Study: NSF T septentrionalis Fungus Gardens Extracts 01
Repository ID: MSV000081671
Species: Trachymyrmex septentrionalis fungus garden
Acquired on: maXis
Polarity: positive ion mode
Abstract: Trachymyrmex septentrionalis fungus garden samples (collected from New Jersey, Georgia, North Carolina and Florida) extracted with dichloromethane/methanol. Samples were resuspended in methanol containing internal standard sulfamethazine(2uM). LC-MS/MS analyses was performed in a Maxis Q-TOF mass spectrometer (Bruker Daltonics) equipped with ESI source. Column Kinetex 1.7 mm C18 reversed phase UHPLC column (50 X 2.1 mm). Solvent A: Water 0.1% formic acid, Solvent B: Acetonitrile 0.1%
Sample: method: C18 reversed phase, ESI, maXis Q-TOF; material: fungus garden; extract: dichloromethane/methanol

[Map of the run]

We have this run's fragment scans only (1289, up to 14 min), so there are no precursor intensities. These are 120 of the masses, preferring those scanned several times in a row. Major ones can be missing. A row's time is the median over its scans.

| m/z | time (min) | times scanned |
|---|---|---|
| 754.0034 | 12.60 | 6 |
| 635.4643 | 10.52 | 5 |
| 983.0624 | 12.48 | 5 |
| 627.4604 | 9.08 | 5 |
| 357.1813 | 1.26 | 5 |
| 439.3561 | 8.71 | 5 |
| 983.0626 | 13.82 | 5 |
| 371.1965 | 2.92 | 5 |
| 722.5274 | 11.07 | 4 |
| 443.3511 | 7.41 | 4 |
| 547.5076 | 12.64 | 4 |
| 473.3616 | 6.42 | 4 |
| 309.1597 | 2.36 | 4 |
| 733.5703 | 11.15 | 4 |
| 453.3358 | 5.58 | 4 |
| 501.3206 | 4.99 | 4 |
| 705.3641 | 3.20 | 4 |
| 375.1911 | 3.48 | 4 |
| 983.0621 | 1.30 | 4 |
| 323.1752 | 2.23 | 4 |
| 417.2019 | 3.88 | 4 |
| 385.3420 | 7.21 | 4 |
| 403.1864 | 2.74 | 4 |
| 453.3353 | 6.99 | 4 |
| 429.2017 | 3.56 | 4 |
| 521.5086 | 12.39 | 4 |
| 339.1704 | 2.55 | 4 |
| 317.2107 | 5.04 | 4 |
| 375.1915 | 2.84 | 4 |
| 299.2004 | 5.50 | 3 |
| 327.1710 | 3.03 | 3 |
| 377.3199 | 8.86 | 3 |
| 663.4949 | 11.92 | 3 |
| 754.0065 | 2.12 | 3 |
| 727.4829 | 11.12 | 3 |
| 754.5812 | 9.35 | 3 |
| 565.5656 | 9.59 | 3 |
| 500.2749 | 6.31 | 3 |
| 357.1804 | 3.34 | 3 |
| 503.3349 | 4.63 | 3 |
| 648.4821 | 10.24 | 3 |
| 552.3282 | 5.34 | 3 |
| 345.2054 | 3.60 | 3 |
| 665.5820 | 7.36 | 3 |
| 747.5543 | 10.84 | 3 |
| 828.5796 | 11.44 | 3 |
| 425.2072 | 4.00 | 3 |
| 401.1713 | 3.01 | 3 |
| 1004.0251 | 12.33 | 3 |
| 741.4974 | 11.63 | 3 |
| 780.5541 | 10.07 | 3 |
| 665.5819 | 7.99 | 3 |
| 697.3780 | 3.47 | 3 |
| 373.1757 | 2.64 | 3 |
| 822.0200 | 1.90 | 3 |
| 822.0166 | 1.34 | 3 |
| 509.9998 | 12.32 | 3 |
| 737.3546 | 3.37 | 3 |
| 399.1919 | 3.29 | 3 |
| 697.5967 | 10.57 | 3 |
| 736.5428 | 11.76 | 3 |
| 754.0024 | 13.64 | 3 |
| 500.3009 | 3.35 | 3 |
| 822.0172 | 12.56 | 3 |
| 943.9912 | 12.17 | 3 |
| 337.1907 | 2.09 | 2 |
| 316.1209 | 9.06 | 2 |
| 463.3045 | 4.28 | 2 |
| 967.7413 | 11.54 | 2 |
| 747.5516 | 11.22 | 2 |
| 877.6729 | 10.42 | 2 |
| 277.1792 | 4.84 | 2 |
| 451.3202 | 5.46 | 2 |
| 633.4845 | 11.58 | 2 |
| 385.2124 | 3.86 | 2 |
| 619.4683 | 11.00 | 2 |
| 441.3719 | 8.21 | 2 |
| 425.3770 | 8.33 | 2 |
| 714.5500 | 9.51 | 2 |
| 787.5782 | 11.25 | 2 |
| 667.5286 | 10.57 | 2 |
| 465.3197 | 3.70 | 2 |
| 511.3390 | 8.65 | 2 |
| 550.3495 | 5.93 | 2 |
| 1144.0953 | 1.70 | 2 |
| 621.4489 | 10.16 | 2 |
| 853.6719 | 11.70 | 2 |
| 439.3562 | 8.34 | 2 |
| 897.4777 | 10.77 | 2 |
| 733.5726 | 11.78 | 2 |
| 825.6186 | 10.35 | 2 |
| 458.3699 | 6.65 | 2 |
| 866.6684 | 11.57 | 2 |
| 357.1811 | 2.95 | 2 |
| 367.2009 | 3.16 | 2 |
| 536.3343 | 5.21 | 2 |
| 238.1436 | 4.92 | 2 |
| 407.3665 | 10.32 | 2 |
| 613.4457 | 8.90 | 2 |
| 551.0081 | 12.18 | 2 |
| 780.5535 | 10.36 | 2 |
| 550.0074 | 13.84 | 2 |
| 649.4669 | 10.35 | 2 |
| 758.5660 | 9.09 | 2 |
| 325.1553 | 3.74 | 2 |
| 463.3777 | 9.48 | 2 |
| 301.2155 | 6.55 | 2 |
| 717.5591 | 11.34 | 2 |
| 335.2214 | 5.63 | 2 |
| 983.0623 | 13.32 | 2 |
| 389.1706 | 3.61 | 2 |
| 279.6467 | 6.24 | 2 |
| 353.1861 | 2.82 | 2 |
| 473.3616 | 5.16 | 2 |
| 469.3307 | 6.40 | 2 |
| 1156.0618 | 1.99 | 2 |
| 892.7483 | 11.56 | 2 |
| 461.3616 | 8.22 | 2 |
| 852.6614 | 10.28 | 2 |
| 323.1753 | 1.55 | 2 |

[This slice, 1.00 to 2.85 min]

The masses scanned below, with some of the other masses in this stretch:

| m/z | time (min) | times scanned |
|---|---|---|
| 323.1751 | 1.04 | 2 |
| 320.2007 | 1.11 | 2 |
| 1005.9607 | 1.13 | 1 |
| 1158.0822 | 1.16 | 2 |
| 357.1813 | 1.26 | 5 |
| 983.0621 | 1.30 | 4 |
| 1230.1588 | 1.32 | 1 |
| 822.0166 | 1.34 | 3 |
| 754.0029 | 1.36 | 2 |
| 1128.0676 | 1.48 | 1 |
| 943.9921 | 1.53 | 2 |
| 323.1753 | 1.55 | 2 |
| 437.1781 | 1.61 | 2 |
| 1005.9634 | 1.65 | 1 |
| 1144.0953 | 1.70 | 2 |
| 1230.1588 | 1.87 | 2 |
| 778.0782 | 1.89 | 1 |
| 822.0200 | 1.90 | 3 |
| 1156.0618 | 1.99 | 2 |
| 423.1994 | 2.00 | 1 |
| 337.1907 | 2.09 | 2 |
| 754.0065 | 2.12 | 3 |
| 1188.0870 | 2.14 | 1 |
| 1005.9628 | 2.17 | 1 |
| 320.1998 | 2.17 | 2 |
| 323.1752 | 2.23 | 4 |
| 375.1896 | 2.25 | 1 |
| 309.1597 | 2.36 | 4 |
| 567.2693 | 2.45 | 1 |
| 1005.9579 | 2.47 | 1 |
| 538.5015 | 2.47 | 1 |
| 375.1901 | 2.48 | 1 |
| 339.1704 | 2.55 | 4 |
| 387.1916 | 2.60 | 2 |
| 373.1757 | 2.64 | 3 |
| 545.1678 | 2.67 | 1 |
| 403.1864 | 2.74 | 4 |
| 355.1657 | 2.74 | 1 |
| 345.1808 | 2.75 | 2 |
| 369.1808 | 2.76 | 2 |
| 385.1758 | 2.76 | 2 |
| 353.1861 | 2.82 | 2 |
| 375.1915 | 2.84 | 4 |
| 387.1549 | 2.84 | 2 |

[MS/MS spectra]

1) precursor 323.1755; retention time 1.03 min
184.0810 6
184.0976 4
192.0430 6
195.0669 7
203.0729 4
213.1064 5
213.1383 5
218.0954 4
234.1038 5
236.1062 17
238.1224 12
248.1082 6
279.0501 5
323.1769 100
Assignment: Tentatively Gelsemine, C=CC12CN(C)C3C4COC(CC41)C1(C(=O)Nc4ccccc41)C32 (C20H22N2O2, [M+H]+).

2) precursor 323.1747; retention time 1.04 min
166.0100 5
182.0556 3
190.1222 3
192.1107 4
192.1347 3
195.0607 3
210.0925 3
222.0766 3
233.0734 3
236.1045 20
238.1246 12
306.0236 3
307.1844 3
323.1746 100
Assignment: Tentative composition C20H23N2O2+. This scan alone may not settle the call.

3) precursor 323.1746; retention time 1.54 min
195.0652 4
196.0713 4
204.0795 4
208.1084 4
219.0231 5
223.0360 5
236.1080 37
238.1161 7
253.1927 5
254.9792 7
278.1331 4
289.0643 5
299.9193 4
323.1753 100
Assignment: C20H23N2O2+; most likely C20H22N2O2 as [M+H]+. No structure assigned.

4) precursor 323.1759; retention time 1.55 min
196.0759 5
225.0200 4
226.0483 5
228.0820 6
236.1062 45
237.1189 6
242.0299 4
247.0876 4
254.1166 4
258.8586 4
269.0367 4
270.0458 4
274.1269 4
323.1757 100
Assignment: C20H23N2O2+; most likely C20H22N2O2 as [M+H]+. No structure assigned. This scan alone may not settle the call. Estimated probability 0.79.
Chance of each structure for C20H22N2O2 [M+H]+:
17% Gelsemine, C=CC12CN(C)C3C4COC(CC41)C1(C(=O)Nc4ccccc41)C32
3% Mitoridine, CC=C1CN2C3CC45C(=O)C3C1CC2C4N(C)c1c(O)cccc15
3% C=CC12CN(C)C3C4OC(CC41)C1(CC32)C(=O)Nc2ccccc21
77% something else
Peak formulas, by exact mass:
196.0759 C13H10NO+
236.1062 C16H14NO+
254.1166 C16H16NO2+
323.1757 C20H23N2O2+ (precursor)

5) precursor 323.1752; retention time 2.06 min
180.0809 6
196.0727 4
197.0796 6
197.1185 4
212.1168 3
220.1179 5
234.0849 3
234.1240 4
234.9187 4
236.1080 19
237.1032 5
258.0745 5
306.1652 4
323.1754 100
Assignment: C20H23N2O2+; most likely C20H22N2O2 as [M+H]+. No structure assigned.

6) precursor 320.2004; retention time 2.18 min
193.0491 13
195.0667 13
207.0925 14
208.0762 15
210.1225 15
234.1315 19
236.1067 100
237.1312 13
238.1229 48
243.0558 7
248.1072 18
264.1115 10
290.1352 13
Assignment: Tentative composition C22H26NO+. Estimated probability 0.52.
Peak formulas, by exact mass:
195.0667 C13H9NO+•
208.0762 C14H10NO+
236.1067 C16H14NO+
238.1229 C16H16NO+
248.1072 C17H14NO+

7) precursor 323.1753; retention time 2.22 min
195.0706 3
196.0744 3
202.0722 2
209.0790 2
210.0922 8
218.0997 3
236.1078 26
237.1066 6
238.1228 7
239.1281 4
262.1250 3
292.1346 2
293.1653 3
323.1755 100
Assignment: Tentatively Gelsemine, C=CC12CN(C)C3C4COC(CC41)C1(C(=O)Nc4ccccc41)C32 (C20H22N2O2, [M+H]+). Estimated probability 0.62.
Chance of each structure:
62% Gelsemine, C=CC12CN(C)C3C4COC(CC41)C1(C(=O)Nc4ccccc41)C32 as [M+H]+
5% CC=C1CN2CCC34C(=C(C=O)C1CC23)Nc1cc(OC)ccc14 as [M+H]+
3% CC=C1C[N+]2(C)CCC34C(=C(C=O)C1CC32)Nc1c(O)cccc14 as [M]+
30% something else
Peak formulas, by exact mass:
236.1078 C16H14NO+
238.1228 C16H16NO+
293.1653 C19H21N2O+
323.1755 C20H23N2O2+ (precursor)

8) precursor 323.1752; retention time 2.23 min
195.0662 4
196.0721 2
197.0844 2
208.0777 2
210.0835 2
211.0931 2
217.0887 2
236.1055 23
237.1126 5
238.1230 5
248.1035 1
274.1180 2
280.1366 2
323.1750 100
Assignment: C20H23N2O2+; most likely C20H22N2O2 as [M+H]+. No structure assigned.

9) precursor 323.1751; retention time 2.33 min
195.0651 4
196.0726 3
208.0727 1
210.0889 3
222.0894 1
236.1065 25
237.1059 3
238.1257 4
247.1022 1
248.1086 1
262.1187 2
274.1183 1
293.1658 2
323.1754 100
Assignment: C20H23N2O2+; most likely C20H22N2O2 as [M+H]+. No structure assigned. Estimated probability 0.76.
Chance of each structure:
36% Gelsemine, C=CC12CN(C)C3C4COC(CC41)C1(C(=O)Nc4ccccc41)C32 as [M+H]+
3% CC=C1C[N+]2(C)CCC34C(=C(C=O)C1CC32)Nc1c(O)cccc14 as [M]+
61% something else
Peak formulas, by exact mass:
236.1065 C16H14NO+
293.1658 C19H21N2O+
323.1754 C20H23N2O2+ (precursor)

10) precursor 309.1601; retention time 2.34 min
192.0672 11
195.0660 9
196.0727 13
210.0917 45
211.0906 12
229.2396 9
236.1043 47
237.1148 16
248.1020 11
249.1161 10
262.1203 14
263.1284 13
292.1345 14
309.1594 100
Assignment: Tentative composition C19H21N2O2+.

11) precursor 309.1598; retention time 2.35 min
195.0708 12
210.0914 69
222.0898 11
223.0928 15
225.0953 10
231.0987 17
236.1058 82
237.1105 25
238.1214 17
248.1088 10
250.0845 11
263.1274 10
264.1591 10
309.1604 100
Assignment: C19H21N2O2+; most likely C19H20N2O2 as [M+H]+. No structure assigned.

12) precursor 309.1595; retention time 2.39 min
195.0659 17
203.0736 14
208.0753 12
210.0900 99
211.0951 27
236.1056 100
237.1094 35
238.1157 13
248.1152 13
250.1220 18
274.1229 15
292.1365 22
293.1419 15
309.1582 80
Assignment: Composition C19H21N2O2+; not identified further.

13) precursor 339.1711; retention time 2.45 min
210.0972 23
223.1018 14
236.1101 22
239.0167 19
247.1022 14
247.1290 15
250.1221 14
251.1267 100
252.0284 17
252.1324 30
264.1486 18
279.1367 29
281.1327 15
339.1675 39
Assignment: Tentative composition C20H23N2O3+. This scan alone may not settle the call. Some main peaks are unassigned, so the spectrum may be mixed.

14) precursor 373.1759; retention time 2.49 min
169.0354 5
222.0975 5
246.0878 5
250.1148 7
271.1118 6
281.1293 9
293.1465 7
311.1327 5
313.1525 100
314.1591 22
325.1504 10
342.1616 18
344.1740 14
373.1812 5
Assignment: Tentative composition C20H25N2O5+. This scan alone may not settle the call.

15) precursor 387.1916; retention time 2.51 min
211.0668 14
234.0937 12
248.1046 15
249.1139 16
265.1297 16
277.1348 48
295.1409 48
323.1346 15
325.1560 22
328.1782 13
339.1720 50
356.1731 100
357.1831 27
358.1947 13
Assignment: C21H27N2O5+; most likely C21H26N2O5 as [M+H]+. No structure assigned.

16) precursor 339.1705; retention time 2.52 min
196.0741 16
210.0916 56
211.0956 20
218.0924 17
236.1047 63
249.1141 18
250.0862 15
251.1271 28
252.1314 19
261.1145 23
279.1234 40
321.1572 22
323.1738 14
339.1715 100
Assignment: C20H23N2O3+; most likely C20H22N2O3 as [M+H]+. No structure assigned.

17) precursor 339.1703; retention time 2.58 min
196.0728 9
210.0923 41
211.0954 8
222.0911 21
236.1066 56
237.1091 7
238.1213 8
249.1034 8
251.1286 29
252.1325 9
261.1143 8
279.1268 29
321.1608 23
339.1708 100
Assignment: C20H23N2O3+; most likely C20H22N2O3 as [M+H]+. No structure assigned.

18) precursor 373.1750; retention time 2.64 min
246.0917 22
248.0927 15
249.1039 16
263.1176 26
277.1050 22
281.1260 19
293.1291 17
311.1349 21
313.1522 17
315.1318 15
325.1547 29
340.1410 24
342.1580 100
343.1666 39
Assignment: Tentative composition C20H25N2O5+. Estimated probability 0.81.
Chance of each structure for C20H24N2O5 [M+H]+:
11% CCC1=NC2CC3(C(=O)N(OC)c4cc(OC)ccc43)C3OCC2C1C3O
89% something else
Peak formulas, by exact mass:
246.0917 C17H12NO+
248.0927 C13H14NO4+
263.1176 C17H15N2O+
281.1260 C14H19NO5+•
293.1291 C18H17N2O2+
325.1547 C19H21N2O3+
340.1410 C19H20N2O4+•
342.1580 C19H22N2O4+•

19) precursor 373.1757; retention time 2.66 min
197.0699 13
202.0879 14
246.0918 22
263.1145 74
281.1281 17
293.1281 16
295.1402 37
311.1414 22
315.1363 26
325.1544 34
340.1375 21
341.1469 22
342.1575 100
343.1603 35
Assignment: Tentative composition C20H25N2O5+. Estimated probability 0.61.
Peak formulas, by exact mass:
197.0699 C12H9N2O+
246.0918 C17H12NO+
263.1145 C14H17NO4+•
281.1281 C17H17N2O2+
293.1281 C18H17N2O2+
295.1402 C15H21NO5+•
325.1544 C19H21N2O3+
342.1575 C19H22N2O4+•

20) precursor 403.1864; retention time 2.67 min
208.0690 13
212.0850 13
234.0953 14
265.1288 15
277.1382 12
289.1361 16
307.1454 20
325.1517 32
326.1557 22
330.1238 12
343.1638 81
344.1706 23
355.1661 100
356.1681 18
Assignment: Tentative composition C21H27N2O6+. Estimated probability 0.57.
Peak formulas, by exact mass:
277.1382 C11H21N2O6+
325.1517 C16H23NO6+•
343.1638 C19H23N2O4+
355.1661 C20H23N2O4+

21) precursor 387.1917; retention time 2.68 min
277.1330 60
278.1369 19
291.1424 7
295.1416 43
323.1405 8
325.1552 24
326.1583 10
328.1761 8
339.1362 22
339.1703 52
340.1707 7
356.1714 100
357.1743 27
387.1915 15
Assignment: C21H27N2O5+; most likely C21H26N2O5 as [M+H]+. No structure assigned. Estimated probability 0.95. Class: Gelsemium alkaloids.
Peak formulas, by exact mass:
277.1330 C18H17N2O+
295.1416 C15H21NO5+•
325.1552 C19H21N2O3+
339.1703 C20H23N2O3+
356.1714 C20H24N2O4+•
387.1915 C21H27N2O5+ (precursor)

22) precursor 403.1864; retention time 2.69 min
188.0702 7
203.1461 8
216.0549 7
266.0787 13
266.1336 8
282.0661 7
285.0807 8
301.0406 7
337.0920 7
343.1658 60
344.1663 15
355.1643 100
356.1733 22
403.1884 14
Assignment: Tentative composition C21H27N2O6+. Estimated probability 0.71.
Peak formulas, by exact mass:
188.0702 C11H10NO2+
266.0787 C13H14O6+•
343.1658 C19H23N2O4+
355.1643 C20H23N2O4+
356.1733 C20H24N2O4+•
403.1884 C21H27N2O6+ (precursor)

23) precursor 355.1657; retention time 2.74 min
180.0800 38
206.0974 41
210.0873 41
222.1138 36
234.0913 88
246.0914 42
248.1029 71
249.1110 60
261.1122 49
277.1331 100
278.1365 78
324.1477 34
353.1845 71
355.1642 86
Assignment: Tentative composition C20H23N2O4+. This scan alone may not settle the call. Estimated probability 0.75.
Peak formulas, by exact mass:
180.0800 C13H10N+
234.0913 C16H12NO+
246.0914 C17H12NO+
248.1029 C14H16O4+•
249.1110 C14H17O4+
261.1122 C15H17O4+
277.1331 C18H17N2O+
324.1477 C19H20N2O3+•
355.1642 C20H23N2O4+ (precursor)

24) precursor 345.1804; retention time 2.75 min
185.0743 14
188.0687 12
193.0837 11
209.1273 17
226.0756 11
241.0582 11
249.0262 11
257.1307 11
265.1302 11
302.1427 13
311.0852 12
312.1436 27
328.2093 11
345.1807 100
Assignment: Tentative composition C19H25N2O4+.

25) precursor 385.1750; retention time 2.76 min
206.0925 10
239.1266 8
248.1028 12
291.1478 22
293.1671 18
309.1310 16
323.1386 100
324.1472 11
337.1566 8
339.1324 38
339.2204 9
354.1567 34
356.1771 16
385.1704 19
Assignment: C21H25N2O5+; most likely C21H24N2O5 as [M+H]+. No structure assigned. Estimated probability 0.79.
Peak formulas, by exact mass:
206.0925 C12H14O3+•
239.1266 C13H19O4+
291.1478 C19H19N2O+
323.1386 C19H19N2O3+
324.1472 C19H20N2O3+•
339.1324 C19H19N2O4+
354.1567 C20H22N2O4+•

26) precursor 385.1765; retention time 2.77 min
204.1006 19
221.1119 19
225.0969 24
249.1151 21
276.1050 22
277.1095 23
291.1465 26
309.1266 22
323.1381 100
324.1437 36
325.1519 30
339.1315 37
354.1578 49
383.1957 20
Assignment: Tentative composition C21H25N2O5+.

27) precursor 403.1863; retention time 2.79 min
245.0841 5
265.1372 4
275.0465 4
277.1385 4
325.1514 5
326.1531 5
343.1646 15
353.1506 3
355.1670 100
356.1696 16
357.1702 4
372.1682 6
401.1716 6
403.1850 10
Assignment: Tentative composition C21H27N2O6+. This scan alone may not settle the call.

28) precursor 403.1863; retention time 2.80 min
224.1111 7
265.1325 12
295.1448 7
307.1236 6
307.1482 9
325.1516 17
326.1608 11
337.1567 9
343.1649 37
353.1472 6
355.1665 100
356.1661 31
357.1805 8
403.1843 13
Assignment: Tentative composition C21H27N2O6+. This scan alone may not settle the call. Estimated probability 0.80.
Peak formulas, by exact mass:
265.1325 C17H17N2O+
295.1448 C18H19N2O2+
325.1516 C16H23NO6+•
326.1608 C16H24NO6+
343.1649 C19H23N2O4+
355.1665 C20H23N2O4+
357.1805 C20H25N2O4+
403.1843 C21H27N2O6+ (precursor)

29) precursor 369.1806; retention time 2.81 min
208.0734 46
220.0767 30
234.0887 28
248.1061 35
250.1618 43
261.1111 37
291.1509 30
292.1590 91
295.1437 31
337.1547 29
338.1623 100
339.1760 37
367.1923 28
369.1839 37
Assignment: C21H25N2O4+; most likely C21H24N2O4 as [M+H]+. No structure assigned. Estimated probability 0.81.
Peak formulas, by exact mass:
208.0734 C11H12O4+•
234.0887 C13H14O4+•
248.1061 C17H14NO+
261.1111 C15H17O4+
295.1437 C18H19N2O2+
337.1547 C20H21N2O3+
338.1623 C20H22N2O3+•
369.1839 C21H25N2O4+ (precursor)

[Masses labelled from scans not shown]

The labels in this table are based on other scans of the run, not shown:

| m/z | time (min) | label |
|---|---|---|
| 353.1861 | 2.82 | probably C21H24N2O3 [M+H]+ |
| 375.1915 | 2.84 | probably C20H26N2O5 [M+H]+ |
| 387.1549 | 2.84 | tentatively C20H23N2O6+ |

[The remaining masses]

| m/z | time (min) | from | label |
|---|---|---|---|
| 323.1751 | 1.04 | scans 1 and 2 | tentatively Gelsemine, C20H22N2O2 [M+H]+ |
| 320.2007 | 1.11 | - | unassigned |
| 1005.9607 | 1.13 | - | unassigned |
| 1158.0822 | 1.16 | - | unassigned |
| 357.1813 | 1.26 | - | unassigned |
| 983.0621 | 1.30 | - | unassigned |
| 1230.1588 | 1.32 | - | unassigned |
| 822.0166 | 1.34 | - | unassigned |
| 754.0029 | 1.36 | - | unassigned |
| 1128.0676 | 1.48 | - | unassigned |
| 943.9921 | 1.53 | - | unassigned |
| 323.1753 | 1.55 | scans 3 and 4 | probably C20H22N2O2 [M+H]+ |
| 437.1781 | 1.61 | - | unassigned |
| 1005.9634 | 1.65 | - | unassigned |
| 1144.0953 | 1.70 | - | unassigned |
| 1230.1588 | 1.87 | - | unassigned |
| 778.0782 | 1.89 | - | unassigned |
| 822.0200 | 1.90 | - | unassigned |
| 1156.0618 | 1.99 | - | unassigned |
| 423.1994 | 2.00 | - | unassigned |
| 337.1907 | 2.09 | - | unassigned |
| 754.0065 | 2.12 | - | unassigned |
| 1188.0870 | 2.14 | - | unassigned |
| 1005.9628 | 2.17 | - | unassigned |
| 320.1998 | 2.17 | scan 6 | tentatively C22H26NO+ |
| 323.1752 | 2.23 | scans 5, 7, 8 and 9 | tentatively Gelsemine, C20H22N2O2 [M+H]+ |
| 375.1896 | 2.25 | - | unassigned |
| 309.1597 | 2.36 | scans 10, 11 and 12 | probably C19H20N2O2 [M+H]+ |
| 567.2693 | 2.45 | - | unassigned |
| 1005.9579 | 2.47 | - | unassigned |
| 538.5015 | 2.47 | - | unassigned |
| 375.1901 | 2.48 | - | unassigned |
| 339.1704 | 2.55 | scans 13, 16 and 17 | probably C20H22N2O3 [M+H]+ |
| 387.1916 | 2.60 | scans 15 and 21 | probably C21H26N2O5 [M+H]+ |
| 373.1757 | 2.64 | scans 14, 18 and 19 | tentatively C20H25N2O5+ |
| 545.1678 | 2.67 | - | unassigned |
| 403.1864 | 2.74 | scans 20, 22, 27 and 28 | tentatively C21H27N2O6+ |
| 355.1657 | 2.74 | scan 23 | tentatively C20H23N2O4+ |
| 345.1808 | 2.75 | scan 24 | tentatively C19H25N2O4+ |
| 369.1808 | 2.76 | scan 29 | probably C21H24N2O4 [M+H]+ |
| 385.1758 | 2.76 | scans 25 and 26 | probably C21H24N2O5 [M+H]+ |